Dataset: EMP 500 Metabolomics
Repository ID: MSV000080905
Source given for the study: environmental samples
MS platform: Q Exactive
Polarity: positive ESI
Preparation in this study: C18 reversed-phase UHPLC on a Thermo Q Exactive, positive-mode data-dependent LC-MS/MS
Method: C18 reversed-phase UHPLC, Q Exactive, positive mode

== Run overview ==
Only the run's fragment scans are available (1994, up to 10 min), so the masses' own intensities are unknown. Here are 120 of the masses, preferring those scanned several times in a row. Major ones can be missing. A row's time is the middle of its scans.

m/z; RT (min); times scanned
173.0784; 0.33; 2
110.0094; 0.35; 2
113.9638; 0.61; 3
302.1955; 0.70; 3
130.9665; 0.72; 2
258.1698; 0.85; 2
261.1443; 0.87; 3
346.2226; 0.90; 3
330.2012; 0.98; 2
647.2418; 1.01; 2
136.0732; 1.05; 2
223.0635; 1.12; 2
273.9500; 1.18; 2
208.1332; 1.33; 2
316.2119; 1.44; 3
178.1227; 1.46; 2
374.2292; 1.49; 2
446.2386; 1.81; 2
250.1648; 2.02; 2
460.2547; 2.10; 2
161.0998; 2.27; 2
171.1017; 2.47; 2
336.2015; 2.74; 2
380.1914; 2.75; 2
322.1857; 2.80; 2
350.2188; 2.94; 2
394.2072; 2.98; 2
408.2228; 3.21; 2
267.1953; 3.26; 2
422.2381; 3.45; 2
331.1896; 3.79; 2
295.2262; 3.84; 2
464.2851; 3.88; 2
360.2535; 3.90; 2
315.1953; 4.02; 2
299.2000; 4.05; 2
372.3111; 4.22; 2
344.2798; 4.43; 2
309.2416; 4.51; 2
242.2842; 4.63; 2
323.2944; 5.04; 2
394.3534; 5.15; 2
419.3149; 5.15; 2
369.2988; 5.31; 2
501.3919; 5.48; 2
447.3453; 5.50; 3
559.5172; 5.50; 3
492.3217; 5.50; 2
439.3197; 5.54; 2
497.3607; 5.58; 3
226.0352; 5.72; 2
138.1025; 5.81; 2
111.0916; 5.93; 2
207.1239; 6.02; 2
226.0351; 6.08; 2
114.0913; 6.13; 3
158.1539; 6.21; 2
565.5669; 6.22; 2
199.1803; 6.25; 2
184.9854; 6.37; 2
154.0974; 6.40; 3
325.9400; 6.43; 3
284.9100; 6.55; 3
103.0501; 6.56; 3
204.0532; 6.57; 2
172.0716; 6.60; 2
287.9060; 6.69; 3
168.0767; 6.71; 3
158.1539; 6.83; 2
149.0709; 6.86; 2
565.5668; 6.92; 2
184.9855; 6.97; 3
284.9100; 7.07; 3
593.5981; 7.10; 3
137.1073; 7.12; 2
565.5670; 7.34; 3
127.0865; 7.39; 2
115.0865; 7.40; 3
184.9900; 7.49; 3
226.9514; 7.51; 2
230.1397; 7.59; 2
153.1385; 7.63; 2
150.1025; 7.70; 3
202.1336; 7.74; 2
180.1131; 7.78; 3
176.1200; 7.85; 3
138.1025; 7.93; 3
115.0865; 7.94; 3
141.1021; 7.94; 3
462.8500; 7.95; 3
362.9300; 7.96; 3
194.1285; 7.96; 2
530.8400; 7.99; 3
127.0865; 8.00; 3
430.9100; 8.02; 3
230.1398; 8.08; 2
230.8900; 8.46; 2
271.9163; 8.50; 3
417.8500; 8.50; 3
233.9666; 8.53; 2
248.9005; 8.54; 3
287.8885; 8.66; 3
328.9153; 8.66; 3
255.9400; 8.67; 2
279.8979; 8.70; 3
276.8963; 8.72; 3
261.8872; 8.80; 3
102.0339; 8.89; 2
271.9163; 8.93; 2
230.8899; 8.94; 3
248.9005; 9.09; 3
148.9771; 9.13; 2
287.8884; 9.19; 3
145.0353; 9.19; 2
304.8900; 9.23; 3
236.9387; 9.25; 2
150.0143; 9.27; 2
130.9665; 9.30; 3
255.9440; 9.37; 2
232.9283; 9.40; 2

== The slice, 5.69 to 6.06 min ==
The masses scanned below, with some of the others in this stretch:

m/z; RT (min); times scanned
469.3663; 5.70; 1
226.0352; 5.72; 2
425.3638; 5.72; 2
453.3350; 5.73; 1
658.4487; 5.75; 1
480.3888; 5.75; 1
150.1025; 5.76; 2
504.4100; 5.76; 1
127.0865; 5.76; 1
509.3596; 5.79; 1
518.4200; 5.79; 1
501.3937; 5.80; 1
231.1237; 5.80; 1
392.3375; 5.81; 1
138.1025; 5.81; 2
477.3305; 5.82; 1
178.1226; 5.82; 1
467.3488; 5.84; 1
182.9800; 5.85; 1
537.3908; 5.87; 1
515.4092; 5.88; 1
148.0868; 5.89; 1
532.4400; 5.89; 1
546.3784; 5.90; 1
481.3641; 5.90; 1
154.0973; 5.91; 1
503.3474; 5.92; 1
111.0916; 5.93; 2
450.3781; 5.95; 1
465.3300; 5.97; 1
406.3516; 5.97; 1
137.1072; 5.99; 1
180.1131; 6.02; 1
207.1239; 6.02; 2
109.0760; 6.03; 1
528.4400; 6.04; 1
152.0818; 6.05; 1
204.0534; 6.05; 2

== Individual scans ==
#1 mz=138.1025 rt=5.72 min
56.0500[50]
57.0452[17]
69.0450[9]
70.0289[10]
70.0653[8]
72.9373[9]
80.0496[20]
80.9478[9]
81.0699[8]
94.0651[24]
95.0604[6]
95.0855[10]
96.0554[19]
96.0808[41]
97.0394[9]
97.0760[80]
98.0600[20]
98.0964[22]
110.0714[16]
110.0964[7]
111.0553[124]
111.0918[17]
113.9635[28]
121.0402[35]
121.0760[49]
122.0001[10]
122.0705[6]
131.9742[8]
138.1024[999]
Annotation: The ion is C7H12N3+. Confidence 1.00.
Peak assignments:
  138.1024: C7H12N3+ (precursor)
  122.0705: C6H8N3+ loss of CH4
  121.0760: C7H9N2+ loss of NH3
  111.0918: C6H11N2+ loss of HCN
  110.0714: C5H8N3+ loss of C2H4
  98.0964: C6H12N+ loss of CN2
  97.0760: C5H9N2+ loss of C2H3N
  96.0808: C6H10N+ loss of CH2N2
  96.0554: C4H6N3+ loss of C3H6
  95.0604: C5H7N2+ loss of C2H5N
  94.0651: C6H8N+ loss of CH4N2
  81.0699: C6H9+ loss of CH3N3
  80.0496: C5H6N+ loss of C2H6N2
  70.0653: C4H8N+ loss of C3H4N2
  69.0450: C3H5N2+ loss of C4H7N
  57.0452: C2H5N2+ loss of C5H7N
  56.0500: C3H6N+ loss of C4H6N2

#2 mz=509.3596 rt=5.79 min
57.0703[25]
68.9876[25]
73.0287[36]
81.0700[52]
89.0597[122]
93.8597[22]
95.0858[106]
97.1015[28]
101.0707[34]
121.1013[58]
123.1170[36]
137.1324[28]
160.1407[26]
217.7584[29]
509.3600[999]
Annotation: Small ions: 137.1324 C10H17+, 123.1170 C9H15+, 121.1013 C9H13+, 101.0707 C4H9N2O+, 97.1015 C7H13+, 95.0858 C7H11+, 89.0597 C4H9O2+, 81.0700 C6H9+, 73.0287 C3H5O2+, 57.0703 C4H9+. Possible markers: 89.0597 (polyethylene glycol unit). Tentative formulas, best first: C28H49N2O6+, score 0.11. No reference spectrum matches.

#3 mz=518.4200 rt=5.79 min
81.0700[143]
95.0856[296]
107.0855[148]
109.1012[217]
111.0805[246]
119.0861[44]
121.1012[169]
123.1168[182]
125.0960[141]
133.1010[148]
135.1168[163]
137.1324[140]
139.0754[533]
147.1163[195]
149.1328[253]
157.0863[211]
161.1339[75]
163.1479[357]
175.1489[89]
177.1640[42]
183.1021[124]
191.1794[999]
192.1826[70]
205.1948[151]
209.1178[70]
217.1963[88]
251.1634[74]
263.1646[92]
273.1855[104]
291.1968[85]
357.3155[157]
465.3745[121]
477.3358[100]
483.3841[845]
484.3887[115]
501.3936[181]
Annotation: Likely formula C32H52O4 ([M+NH4]+, ion C32H56NO4+). Confidence 0.99.
Peak assignments:
  501.3936: C32H53O4+ loss of NH3
  483.3841: C32H51O3+ loss of H2O + NH3
  465.3745: C32H49O2+ loss of 2 H2O + NH3
  357.3155: C25H41O+
  291.1968: C18H27O3+
  273.1855: C18H25O2+
  263.1646: C16H23O3+
  251.1634: C15H23O3+
  217.1963: C16H25+
  209.1178: C12H17O3+
  205.1948: C15H25+
  191.1794: C14H23+
  183.1021: C10H15O3+
  177.1640: C13H21+
  175.1489: C13H19+
  163.1479: C12H19+
  157.0863: C8H13O3+
  149.1328: C11H17+
  147.1163: C11H15+
  139.0754: C8H11O2+
  137.1324: C10H17+
  135.1168: C10H15+
  133.1010: C10H13+
  125.0960: C8H13O+
  123.1168: C9H15+
  121.1012: C9H13+
  119.0861: C9H11+
  111.0805: C7H11O+
  109.1012: C8H13+
  107.0855: C8H11+
  95.0856: C7H11+
  81.0700: C6H9+

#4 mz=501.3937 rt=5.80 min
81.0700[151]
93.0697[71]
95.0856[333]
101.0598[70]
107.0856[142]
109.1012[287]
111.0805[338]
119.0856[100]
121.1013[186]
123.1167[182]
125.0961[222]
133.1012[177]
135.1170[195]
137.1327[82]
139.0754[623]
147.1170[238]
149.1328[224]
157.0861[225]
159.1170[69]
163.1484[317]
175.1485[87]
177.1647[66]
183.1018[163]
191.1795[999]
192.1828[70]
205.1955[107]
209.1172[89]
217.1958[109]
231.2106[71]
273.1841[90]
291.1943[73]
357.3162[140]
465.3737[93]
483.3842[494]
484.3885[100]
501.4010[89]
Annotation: Appears at about the same time as scan 3, and the two masses fit one molecule, C32H52O4, as [M+NH4]+ there and [M+H]+ here. The ion is then C32H53O4+.
Peak assignments:
  273.1841: C18H25O2+
  217.1958: C16H25+
  205.1955: C15H25+
  191.1795: C14H23+
  183.1018: C10H15O3+
  177.1647: C13H21+
  175.1485: C13H19+
  163.1484: C12H19+
  159.1170: C12H15+
  157.0861: C8H13O3+
  149.1328: C11H17+
  147.1170: C11H15+
  139.0754: C8H11O2+
  137.1327: C10H17+
  135.1170: C10H15+
  133.1012: C10H13+
  125.0961: C8H13O+
  123.1167: C9H15+
  121.1013: C9H13+
  119.0856: C9H11+
  111.0805: C7H11O+
  109.1012: C8H13+
  107.0856: C8H11+
  95.0856: C7H11+
  93.0697: C7H9+
  81.0700: C6H9+

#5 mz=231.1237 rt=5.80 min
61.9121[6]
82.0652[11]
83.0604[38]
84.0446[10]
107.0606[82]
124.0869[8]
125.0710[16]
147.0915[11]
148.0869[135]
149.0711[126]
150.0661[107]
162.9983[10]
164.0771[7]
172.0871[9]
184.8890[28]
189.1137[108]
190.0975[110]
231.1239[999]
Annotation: The ion is C12H15N4O+. Confidence 1.00.
Peak assignments:
  231.1239: C12H15N4O+ (precursor)
  190.0975: C10H12N3O+ loss of C2H3N
  189.1137: C10H13N4+ loss of C2H2O
  172.0871: C10H10N3+ loss of C2H5NO
  150.0661: C7H8N3O+ loss of C5H7N
  149.0711: C8H9N2O+ loss of C4H6N2
  148.0869: C8H10N3+ loss of C4H5NO
  147.0915: C9H11N2+ loss of C3H4N2O
  125.0710: C6H9N2O+
  124.0869: C6H10N3+
  107.0606: C6H7N2+
  84.0446: C4H6NO+
  83.0604: C4H7N2+
  82.0652: C5H8N+

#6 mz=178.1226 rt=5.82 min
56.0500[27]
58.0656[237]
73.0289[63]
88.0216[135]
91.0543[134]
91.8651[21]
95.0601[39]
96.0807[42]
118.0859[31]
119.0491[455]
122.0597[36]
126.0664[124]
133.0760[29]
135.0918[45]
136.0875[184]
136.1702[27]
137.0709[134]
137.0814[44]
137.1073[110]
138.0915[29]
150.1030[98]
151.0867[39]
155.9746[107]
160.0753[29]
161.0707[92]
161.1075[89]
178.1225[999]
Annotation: The ion is C11H16NO+. Confidence 1.00.
Possible structures for C11H16NO [M]+ (probability):
  trimethyl(phenacyl)azanium, C[N+](C)(C)CC(=O)c1ccccc1, p=0.40
  (2-formylphenyl)methyl-trimethylazanium, C[N+](C)(C)Cc1ccccc1C=O, p=0.14
  (3-formylphenyl)methyl-trimethylazanium, C[N+](C)(C)Cc1cccc(C=O)c1, p=0.10
  (4-formylphenyl)methyl-trimethylazanium, C[N+](C)(C)Cc1ccc(C=O)cc1, p=0.03
  something else, p=0.33
Peak assignments:
  178.1225: C11H16NO+ (precursor)
  138.0915: C8H12NO+ loss of C3H4
  136.0875: C9H12O+•
  122.0597: C7H8NO+ loss of C4H8
  119.0491: C8H7O+ loss of C3H9N
  96.0807: C6H10N+ loss of C5H6O
  91.0543: C7H7+ loss of C4H9NO
  58.0656: C3H8N+
  56.0500: C3H6N+

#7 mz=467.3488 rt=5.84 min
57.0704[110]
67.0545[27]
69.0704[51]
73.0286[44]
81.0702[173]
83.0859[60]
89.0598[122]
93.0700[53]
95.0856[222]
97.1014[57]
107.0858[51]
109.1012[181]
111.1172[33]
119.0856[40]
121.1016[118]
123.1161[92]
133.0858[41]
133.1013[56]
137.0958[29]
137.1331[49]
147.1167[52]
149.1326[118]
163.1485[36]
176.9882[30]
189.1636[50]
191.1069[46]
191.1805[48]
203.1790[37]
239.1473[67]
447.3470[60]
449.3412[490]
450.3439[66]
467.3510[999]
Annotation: Tentative composition C29H48NaO3+. Confidence 0.57.
Peak assignments:
  467.3510: C29H48NaO3+ (precursor)
  449.3412: C29H46NaO2+ loss of H2O
  203.1790: C15H23+
  191.1805: C14H23+
  191.1069: C12H15O2+
  189.1636: C14H21+
  163.1485: C12H19+
  149.1326: C11H17+
  147.1167: C11H15+
  137.1331: C10H17+
  137.0958: C9H13O+
  133.1013: C10H13+
  123.1161: C9H15+
  121.1016: C9H13+
  119.0856: C9H11+
  111.1172: C8H15+
  109.1012: C8H13+
  107.0858: C8H11+
  97.1014: C7H13+
  95.0856: C7H11+
  93.0700: C7H9+
  83.0859: C6H11+
  81.0702: C6H9+
  73.0286: C3H5O2+
  69.0704: C5H9+
  67.0545: C5H7+
  57.0704: C4H9+

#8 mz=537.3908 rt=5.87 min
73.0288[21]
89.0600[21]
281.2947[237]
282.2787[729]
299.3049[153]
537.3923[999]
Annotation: The ion is C33H54NaO4+. This ion alone may not settle the call. Some main peaks are unassigned, so the spectrum may be mixed.

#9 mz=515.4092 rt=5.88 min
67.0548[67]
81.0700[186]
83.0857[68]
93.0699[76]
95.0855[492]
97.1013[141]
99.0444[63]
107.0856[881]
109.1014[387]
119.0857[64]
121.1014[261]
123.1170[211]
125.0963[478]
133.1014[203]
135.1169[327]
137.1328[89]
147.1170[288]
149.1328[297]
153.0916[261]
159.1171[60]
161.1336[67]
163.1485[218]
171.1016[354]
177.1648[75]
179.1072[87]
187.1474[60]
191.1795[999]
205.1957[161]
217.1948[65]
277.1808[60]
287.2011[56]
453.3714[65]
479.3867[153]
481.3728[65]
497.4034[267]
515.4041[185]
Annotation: The ion is C33H55O4+. Confidence 0.98. Likely class: Prenol lipids.
Peak assignments:
  515.4041: C33H55O4+ (precursor)
  479.3867: C33H51O2+ loss of 2 H2O
  453.3714: C31H49O2+ loss of C2H6O2
  287.2011: C19H27O2+
  277.1808: C17H25O3+
  217.1948: C16H25+
  205.1957: C15H25+
  191.1795: C14H23+
  187.1474: C14H19+
  179.1072: C11H15O2+
  177.1648: C13H21+
  171.1016: C9H15O3+
  163.1485: C12H19+
  161.1336: C12H17+
  159.1171: C12H15+
  153.0916: C9H13O2+
  149.1328: C11H17+
  147.1170: C11H15+
  137.1328: C10H17+
  135.1169: C10H15+
  133.1014: C10H13+
  125.0963: C8H13O+
  123.1170: C9H15+
  121.1014: C9H13+
  119.0857: C9H11+
  109.1014: C8H13+
  107.0856: C8H11+
  99.0444: C5H7O2+
  97.1013: C7H13+
  95.0855: C7H11+
  93.0699: C7H9+
  83.0857: C6H11+
  81.0700: C6H9+
  67.0548: C5H7+

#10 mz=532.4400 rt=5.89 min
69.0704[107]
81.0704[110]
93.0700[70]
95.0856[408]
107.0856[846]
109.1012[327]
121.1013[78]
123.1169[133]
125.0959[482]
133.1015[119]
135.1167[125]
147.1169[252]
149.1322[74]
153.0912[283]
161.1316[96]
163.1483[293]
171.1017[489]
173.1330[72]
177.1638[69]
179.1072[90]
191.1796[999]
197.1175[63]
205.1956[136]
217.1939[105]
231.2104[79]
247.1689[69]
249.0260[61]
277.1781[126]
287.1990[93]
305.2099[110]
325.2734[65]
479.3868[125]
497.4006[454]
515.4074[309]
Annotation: Tentative formulas, best first: C30H62NO4S+, score 0.64. If right, neutral C30H61NO4S, [M+H]+. Assuming C30H62NO4S+: assigned product ions: 497.4006 C30H57O3S+, 325.2734 C20H37O3+, 247.1689 C16H23O2+, 231.2104 C17H27+, 205.1956 C15H25+, 197.1175 C11H17O3+, 191.1796 C14H23+, 179.1072 C11H15O2+, 177.1638 C13H21+, 173.1330 C13H17+, 171.1017 C9H15O3+, 163.1483 C12H19+, 153.0912 C9H13O2+, 149.1322 C11H17+, 147.1169 C11H15+, 135.1167 C10H15+, 133.1015 C10H13+, 125.0959 C8H13O+, 123.1169 C9H15+, 121.1013 C9H13+, 109.1012 C8H13+, 107.0856 C8H11+, 95.0856 C7H11+, 93.0700 C7H9+, 81.0704 C6H9+, 69.0704 C5H9+. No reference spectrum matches.

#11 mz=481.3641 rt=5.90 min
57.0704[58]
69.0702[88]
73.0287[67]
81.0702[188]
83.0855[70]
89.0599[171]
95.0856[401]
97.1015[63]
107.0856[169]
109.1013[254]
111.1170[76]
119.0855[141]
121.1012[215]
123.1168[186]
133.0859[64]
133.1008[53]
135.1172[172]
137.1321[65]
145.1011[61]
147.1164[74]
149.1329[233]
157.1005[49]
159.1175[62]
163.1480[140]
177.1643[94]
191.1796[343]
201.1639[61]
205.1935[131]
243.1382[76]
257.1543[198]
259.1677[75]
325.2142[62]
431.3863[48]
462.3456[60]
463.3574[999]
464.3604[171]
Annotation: Small ions: 163.1480 C12H19+, 159.1175 C12H15+, 149.1329 C11H17+, 147.1164 C11H15+, 145.1011 C11H13+, 137.1321 C10H17+, 135.1172 C10H15+, 133.1008 C10H13+, 123.1168 C9H15+, 121.1012 C9H13+, 119.0855 C9H11+, 111.1170 C8H15+, 109.1013 C8H13+, 107.0856 C8H11+, 97.1015 C7H13+, 95.0856 C7H11+, 89.0599 C4H9O2+, 83.0855 C6H11+, 81.0702 C6H9+, 73.0287 C3H5O2+, 69.0702 C5H9+, 57.0704 C4H9+. Possible markers: 89.0599 (polyethylene glycol unit). Tentative formulas, best first: C30H50NaO3+, score 0.36. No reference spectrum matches.

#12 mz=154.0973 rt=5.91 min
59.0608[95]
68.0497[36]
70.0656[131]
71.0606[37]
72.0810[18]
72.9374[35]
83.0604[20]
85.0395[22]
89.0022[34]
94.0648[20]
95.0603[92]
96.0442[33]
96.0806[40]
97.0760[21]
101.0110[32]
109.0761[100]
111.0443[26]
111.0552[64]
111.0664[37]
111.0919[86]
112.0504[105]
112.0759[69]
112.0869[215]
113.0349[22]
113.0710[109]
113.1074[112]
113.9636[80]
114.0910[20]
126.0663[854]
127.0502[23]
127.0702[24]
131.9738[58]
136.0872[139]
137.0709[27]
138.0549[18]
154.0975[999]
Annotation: Likely formula C7H11N3O ([M+H]+, ion C7H12N3O+). Confidence 0.86.
Possible structures for C7H11N3O [M+H]+ (probability):
  N-Acetylhistamine, CC(=O)NCCc1c[nH]cn1, p=0.23
  something else, p=0.77
Peak assignments:
  154.0975: C7H12N3O+ (precursor)
  136.0872: C7H10N3+ loss of H2O
  126.0663: C5H8N3O+ loss of C2H4
  113.0710: C5H9N2O+ loss of C2H3N
  112.0869: C5H10N3+ loss of C2H2O
  112.0759: C6H10NO+ loss of CH2N2
  112.0504: C4H6N3O+ loss of C3H6
  111.0919: C6H11N2+ loss of HNCO
  111.0552: C5H7N2O+ loss of C2H5N
  109.0761: C6H9N2+ loss of CH3NO
  96.0806: C6H10N+ loss of CH2N2O
  95.0603: C5H7N2+ loss of C2H5NO
  71.0606: C3H7N2+ loss of C4H5NO
  70.0656: C4H8N+ loss of C3H4N2O
  68.0497: C4H6N+ loss of C3H6N2O
  59.0608: C2H7N2+ loss of C5H5NO

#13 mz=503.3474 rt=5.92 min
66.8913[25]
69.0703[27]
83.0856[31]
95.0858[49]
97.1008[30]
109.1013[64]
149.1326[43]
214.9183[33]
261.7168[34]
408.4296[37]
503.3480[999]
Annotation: The ion is C32H48NaO3+. This ion alone may not settle the call. Confidence 0.96.
Peak assignments:
  503.3480: C32H48NaO3+ (precursor)
  149.1326: C11H17+
  109.1013: C8H13+
  97.1008: C7H13+
  95.0858: C7H11+
  83.0856: C6H11+
  69.0703: C5H9+

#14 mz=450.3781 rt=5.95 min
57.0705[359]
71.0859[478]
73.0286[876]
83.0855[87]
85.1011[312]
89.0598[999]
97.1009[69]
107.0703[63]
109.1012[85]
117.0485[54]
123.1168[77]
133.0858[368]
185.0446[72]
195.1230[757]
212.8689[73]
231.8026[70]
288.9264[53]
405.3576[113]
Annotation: Likely formula C24H48O6 ([M+NH4]+, ion C24H52NO6+). Confidence 0.97. Likely class: Carboxylic acids and derivatives.
Possible structures for C24H48O6 [M+NH4]+ (probability):
  CCCCCCCCCCCCCCCOCCOCCOCCOCCOC=O (in silico), p=0.20
  something else, p=0.80
Peak assignments:
  405.3576: C23H49O5+ loss of CH3NO
  195.1230: C8H19O5+
  123.1168: C9H15+
  109.1012: C8H13+
  107.0703: C4H11O3+
  97.1009: C7H13+
  85.1011: C6H13+
  83.0855: C6H11+
  73.0286: C3H5O2+
  71.0859: C5H11+
  57.0705: C4H9+

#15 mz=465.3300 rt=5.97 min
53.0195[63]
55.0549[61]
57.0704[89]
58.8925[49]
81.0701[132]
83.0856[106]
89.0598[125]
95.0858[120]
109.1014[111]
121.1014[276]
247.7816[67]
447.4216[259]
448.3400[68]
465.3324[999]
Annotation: Small ions: 121.1014 C9H13+, 109.1014 C8H13+, 95.0858 C7H11+, 89.0598 C4H9O2+, 83.0856 C6H11+, 81.0701 C6H9+, 57.0704 C4H9+, 55.0549 C4H7+. Possible markers: 89.0598 (polyethylene glycol unit). No confident formula. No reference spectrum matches.

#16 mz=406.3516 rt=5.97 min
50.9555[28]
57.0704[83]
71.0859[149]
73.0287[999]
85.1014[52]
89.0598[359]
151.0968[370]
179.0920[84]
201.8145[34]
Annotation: Likely formula C22H44O5 ([M+NH4]+, ion C22H48NO5+). Confidence 0.92.
Possible structures for C22H44O5 [M+NH4]+ (probability):
  CCCCCCCCCCCCCCCOCCOCCOCCOC=O (in silico), p=0.16
  something else, p=0.84
Peak assignments:
  179.0920: C7H15O5+
  151.0968: C6H15O4+
  85.1014: C6H13+
  73.0287: C3H5O2+
  71.0859: C5H11+
  57.0704: C4H9+

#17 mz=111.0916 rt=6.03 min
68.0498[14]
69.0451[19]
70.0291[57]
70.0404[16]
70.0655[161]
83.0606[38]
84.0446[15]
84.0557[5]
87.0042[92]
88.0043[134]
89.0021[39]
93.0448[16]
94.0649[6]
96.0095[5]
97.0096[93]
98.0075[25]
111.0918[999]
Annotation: The ion is C6H11N2+. This scan alone may not settle the call.

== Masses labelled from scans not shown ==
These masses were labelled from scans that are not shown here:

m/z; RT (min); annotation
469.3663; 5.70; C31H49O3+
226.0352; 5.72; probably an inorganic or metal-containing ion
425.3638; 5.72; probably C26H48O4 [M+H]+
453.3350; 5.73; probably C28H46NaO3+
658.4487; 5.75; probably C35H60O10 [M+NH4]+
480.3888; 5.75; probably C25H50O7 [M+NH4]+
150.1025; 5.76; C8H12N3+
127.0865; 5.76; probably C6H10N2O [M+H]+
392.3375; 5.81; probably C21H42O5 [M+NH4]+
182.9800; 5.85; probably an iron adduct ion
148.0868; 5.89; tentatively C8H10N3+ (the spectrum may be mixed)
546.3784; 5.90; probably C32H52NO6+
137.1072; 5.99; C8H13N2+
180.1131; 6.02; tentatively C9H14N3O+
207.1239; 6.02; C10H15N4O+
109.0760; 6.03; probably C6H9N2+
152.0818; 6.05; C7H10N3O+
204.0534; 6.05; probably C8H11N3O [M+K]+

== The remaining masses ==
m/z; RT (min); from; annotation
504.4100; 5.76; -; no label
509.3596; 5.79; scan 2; no label
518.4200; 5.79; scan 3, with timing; probably [M+NH4]+ of the molecule that gives 501.3937 (C32H52O4)
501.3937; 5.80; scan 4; probably C32H52O4 [M+H]+
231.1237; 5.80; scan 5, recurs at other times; C12H15N4O+ (perhaps background, or a peak's tail)
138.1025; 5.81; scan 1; C7H12N3+
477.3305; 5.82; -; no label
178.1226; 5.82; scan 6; C11H16NO+
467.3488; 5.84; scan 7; tentatively C29H48NaO3+
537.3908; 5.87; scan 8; probably C33H54NaO4+ (the spectrum may be mixed)
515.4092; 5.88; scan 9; C33H55O4+
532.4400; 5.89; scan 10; no label
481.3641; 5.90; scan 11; no label
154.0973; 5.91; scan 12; probably C7H11N3O [M+H]+
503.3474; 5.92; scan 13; probably C32H48NaO3+
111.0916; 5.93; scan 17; probably C6H11N2+
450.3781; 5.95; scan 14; probably C24H48O6 [M+NH4]+
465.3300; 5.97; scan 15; no label
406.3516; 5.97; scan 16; probably C22H44O5 [M+NH4]+
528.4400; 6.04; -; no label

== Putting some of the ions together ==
- At 5.80 min, 2 masses probably come from one molecule, C32H52O4: 501.3937 [M+H]+ and 518.4200 [M+NH4]+.